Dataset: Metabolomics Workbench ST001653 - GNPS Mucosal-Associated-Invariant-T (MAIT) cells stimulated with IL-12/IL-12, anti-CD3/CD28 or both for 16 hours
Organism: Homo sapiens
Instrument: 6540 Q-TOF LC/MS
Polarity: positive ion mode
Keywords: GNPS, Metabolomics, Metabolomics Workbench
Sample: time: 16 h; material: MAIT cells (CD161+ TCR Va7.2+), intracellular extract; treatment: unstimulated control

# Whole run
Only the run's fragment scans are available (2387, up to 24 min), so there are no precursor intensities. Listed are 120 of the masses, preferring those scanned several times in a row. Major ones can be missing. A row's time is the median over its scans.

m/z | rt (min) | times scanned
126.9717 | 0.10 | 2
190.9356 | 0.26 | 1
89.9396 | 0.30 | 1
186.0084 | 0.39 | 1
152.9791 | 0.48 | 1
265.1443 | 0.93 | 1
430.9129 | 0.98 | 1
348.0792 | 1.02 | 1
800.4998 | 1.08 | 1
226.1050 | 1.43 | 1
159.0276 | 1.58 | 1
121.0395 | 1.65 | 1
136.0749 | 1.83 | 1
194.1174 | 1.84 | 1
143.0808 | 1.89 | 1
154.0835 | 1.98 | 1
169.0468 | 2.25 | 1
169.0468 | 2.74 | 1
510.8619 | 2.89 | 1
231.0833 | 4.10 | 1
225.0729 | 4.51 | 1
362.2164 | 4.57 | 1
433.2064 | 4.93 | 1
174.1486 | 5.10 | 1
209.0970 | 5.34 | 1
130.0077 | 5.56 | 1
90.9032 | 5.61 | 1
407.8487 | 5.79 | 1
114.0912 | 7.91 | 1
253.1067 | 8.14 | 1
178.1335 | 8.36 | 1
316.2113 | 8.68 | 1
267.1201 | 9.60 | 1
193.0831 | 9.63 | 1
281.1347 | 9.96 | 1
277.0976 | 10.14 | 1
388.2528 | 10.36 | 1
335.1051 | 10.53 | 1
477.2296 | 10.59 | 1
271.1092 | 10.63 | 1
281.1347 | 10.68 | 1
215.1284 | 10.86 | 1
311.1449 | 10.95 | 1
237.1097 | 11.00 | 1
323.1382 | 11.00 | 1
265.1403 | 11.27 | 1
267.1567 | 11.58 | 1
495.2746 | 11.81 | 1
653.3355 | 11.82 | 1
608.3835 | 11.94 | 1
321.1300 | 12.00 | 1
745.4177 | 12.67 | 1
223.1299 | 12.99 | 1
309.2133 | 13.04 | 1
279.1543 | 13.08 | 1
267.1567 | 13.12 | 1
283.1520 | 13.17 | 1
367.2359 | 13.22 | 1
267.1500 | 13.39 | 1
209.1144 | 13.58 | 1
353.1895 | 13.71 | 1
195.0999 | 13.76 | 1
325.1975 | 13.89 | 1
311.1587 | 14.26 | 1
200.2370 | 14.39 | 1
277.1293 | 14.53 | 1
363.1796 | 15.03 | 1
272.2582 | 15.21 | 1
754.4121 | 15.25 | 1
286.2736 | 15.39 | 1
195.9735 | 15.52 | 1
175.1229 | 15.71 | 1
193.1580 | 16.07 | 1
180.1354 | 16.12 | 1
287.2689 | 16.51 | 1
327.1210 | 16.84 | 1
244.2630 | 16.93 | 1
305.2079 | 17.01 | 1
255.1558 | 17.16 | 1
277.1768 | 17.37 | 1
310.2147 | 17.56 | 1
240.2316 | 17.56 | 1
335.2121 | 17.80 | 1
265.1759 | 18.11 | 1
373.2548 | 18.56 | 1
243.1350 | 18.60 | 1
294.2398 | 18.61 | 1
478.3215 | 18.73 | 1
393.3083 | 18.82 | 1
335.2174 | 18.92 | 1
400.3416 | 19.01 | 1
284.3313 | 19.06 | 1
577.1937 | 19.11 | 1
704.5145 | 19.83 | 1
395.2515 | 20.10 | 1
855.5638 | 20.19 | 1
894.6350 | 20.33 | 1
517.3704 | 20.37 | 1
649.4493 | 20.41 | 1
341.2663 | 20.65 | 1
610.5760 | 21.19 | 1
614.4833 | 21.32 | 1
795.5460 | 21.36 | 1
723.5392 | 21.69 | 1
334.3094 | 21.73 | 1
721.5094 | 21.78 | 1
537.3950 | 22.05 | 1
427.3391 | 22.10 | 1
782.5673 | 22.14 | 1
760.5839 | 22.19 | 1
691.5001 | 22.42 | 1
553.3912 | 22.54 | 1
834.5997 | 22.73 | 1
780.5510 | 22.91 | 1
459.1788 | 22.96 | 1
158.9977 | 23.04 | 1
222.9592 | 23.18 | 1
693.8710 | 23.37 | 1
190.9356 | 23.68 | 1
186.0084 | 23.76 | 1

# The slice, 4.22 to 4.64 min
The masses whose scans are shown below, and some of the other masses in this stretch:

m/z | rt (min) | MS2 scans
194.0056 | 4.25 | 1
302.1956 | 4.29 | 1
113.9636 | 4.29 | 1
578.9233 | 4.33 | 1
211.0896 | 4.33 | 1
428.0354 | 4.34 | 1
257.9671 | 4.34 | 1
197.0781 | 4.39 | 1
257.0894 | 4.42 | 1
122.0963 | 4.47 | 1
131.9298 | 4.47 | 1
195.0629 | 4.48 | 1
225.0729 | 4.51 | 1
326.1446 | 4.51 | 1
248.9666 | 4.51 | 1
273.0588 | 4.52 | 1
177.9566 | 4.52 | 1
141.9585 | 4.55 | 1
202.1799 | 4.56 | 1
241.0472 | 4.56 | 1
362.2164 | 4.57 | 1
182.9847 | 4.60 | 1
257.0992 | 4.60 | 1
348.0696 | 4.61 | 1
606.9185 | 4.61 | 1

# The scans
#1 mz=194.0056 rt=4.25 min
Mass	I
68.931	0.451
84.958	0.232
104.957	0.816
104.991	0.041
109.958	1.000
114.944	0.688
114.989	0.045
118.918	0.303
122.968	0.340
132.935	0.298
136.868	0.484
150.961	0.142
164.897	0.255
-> Likely inorganic or metal-containing ion.

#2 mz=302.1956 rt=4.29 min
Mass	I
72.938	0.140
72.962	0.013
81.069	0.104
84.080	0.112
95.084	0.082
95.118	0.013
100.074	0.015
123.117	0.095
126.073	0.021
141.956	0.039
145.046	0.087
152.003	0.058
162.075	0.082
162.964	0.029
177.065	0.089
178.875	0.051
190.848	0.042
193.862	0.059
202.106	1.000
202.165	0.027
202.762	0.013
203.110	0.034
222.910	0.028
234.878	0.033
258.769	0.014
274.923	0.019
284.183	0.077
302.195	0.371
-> Ion C15H28NO5+, likely [M+H]+ of C15H27NO5; structure open.
Annotated peaks:
  302.195 C15H28NO5+ precursor
  202.106 C9H16NO4+ (C6H12O lost)
  162.075 C6H12NO4+ (C9H16O lost)
  123.117 C9H15+ (C6H13NO5 lost)
  95.084 C7H11+
  84.080 C5H10N+
  81.069 C6H9+
Chance of each structure for C15H27NO5 [M+H]+:
  CC1(C)CC(O)CC(C)(C)N1CCOC(=O)CCC(=O)O 0.19
  CC1(C)CC(O)CC(C)(C)N1CCOC(=O)CCOC=O 0.07
  none of these 0.74

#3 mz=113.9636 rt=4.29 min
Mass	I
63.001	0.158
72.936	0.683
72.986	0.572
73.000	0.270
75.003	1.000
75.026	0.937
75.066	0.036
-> Likely inorganic or metal-containing ion. A better scan would help confirm this.

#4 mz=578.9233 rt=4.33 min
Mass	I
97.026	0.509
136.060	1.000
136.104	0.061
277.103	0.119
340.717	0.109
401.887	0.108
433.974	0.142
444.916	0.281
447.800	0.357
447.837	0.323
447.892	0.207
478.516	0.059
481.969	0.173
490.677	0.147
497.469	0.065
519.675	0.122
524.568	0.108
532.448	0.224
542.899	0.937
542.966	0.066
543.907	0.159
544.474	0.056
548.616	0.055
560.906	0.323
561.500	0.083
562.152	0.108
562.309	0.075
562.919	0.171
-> Likely inorganic or metal-containing ion.

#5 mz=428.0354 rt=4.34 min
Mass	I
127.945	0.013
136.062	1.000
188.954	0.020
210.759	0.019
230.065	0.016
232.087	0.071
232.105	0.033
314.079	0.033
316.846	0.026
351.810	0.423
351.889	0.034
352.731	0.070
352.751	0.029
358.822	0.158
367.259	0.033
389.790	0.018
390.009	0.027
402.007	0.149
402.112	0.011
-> Ion C10H16N5O10P2+, likely [M+H]+ of C10H15N5O10P2; structure open. Class: Purine nucleotides.
Annotated peaks:
  136.062 C5H6N5+
Chance of each structure for C10H15N5O10P2 [M+H]+:
  Adenosine 5'-diphosphate, Nc1ncnc2c1ncn2C1OC(COP(=O)(O)OP(=O)(O)O)C(O)C1O 0.23
  Adenosine 3',5'-diphosphate, Nc1ncnc2c1ncn2C1OC(COP(=O)(O)O)C(OP(=O)(O)O)C1O 0.07
  adenosine-2'-5'-diphosphate, Nc1ncnc2c1ncn2C1OC(COP(=O)(O)O)C(O)C1OP(=O)(O)O 0.05
  none of these 0.65

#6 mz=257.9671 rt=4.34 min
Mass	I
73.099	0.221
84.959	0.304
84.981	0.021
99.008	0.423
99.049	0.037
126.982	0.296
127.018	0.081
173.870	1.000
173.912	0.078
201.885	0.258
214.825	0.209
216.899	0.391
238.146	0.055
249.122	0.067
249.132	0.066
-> Likely inorganic or metal-containing ion.

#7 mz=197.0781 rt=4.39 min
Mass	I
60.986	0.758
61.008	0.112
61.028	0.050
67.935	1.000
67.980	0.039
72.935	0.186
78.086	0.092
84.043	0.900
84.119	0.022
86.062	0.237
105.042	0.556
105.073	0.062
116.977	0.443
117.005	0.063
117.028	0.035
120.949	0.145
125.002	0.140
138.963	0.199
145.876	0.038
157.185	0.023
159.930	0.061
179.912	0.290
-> Unassigned.

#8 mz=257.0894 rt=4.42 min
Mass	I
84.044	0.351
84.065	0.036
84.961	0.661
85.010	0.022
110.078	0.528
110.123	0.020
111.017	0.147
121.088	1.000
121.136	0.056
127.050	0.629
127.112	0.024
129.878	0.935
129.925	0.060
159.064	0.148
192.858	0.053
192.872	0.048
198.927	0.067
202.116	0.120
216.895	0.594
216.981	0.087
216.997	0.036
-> Likely 4-Hydroxymephenytoin, CCC1(c2ccc(O)cc2)NC(=O)N(C)C1=O (C12H14N2O3, [M+Na]+). Some main peaks are unassigned, so the spectrum may be mixed.

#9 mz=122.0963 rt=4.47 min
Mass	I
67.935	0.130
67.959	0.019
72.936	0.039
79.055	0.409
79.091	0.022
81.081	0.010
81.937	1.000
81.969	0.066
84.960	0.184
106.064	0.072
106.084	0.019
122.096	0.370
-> Ion formula C8H12N+; adduct and structure open. Some main peaks are unassigned, so the spectrum may be mixed.

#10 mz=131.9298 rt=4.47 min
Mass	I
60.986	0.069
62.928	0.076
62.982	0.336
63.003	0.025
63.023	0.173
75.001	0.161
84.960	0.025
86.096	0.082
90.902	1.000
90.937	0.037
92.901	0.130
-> Likely inorganic or metal-containing ion.

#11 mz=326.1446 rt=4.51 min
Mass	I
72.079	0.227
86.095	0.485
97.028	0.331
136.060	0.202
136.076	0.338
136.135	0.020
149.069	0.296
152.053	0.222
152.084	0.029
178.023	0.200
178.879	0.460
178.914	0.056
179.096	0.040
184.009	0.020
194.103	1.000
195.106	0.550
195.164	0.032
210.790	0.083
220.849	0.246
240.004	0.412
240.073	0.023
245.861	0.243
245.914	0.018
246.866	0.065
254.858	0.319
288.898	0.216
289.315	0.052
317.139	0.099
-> Ion formula C13H20N5O5+; adduct and structure open. A better scan would help confirm this. Some main peaks are unassigned, so the spectrum may be mixed.

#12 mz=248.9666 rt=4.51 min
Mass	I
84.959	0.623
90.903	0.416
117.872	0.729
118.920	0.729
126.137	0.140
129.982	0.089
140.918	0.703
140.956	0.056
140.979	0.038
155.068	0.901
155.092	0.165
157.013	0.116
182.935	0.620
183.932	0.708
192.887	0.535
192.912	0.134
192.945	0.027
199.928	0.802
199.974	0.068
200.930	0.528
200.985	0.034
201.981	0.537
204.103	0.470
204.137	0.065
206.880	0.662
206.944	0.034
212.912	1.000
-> Likely inorganic or metal-containing ion.

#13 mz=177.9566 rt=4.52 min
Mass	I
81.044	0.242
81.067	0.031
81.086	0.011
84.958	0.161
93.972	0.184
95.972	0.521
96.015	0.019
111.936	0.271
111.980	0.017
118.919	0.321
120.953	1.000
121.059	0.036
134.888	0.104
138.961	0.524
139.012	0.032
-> Likely inorganic or metal-containing ion.

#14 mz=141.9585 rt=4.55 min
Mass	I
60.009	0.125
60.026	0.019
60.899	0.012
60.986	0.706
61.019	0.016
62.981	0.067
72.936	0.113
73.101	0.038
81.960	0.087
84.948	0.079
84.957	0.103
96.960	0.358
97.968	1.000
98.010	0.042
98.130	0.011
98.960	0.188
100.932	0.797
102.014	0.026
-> Likely inorganic or metal-containing ion.

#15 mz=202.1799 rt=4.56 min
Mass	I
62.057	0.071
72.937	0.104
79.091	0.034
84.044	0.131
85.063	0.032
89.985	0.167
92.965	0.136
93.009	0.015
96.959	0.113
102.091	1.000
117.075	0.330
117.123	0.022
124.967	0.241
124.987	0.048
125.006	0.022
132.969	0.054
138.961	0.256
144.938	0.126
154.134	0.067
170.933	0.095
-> Likely 4-Hydroxy-1-(2-hydroxyethyl)-2,2,6,6-tetramethylpiperidine, CC1(C)CC(O)CC(C)(C)N1CCO (C11H23NO2, [M+H]+). Some main peaks are unassigned, so the spectrum may be mixed.

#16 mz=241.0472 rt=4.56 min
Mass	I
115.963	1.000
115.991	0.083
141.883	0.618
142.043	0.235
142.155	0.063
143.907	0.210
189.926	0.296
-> Likely inorganic or metal-containing ion.

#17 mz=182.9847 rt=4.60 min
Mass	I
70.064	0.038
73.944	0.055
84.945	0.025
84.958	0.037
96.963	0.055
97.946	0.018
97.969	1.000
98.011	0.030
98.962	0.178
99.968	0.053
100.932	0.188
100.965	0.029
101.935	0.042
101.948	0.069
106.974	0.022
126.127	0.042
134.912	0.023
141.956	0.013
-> Likely inorganic or metal-containing ion.

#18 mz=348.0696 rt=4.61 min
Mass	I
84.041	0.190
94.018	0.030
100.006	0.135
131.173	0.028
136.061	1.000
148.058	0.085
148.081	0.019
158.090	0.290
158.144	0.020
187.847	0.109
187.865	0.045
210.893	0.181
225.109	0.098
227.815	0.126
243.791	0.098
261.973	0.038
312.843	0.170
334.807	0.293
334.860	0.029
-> Ion formula probably C10H15N5O7P+. A better scan would help confirm this.

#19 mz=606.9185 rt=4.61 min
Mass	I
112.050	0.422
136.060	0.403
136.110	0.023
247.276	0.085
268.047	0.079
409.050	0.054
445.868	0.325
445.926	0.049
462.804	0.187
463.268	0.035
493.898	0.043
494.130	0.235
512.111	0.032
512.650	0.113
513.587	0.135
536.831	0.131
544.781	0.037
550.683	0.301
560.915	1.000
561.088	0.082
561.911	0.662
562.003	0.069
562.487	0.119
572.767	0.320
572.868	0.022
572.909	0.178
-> Likely inorganic or metal-containing ion.

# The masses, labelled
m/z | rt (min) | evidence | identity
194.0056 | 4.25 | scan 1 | probably an inorganic or metal-containing ion
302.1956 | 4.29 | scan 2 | probably C15H27NO5 [M+H]+
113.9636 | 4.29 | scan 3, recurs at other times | probably an inorganic or metal-containing ion (perhaps background, or a peak's tail)
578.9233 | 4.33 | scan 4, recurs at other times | probably an inorganic or metal-containing ion (perhaps background, or a peak's tail)
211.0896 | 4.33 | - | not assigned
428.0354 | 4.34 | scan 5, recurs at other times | probably C10H15N5O10P2 [M+H]+ (perhaps background, or a peak's tail)
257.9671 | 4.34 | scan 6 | probably an inorganic or metal-containing ion
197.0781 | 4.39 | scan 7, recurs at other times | not assigned (perhaps background, or a peak's tail)
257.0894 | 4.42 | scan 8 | likely 4-Hydroxymephenytoin, C12H14N2O3 [M+Na]+ (the spectrum may be mixed)
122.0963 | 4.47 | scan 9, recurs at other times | probably C8H12N+ (the spectrum may be mixed) (perhaps background, or a peak's tail)
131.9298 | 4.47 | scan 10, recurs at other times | probably an inorganic or metal-containing ion (perhaps background, or a peak's tail)
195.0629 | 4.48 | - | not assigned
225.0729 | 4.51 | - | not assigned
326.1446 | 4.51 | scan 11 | probably C13H20N5O5+ (the spectrum may be mixed)
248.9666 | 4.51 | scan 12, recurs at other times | probably an inorganic or metal-containing ion (perhaps background, or a peak's tail)
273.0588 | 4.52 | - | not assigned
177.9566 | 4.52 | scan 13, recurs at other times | probably an inorganic or metal-containing ion (perhaps background, or a peak's tail)
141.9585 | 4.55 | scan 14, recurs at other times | probably an inorganic or metal-containing ion (perhaps background, or a peak's tail)
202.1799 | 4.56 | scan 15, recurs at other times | likely 4-Hydroxy-1-(2-hydroxyethyl)-2,2,6,6-tetramethylpiperidine, C11H23NO2 [M+H]+ (the spectrum may be mixed), usually a lab contaminant (perhaps background, or a peak's tail)
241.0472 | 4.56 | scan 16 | probably an inorganic or metal-containing ion
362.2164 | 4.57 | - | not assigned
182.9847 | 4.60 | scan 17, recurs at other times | probably an inorganic or metal-containing ion (perhaps background, or a peak's tail)
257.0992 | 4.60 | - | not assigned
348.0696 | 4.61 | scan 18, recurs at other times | tentatively C10H15N5O7P+ (perhaps background, or a peak's tail)
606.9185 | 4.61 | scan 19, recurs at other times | probably an inorganic or metal-containing ion (perhaps background, or a peak's tail)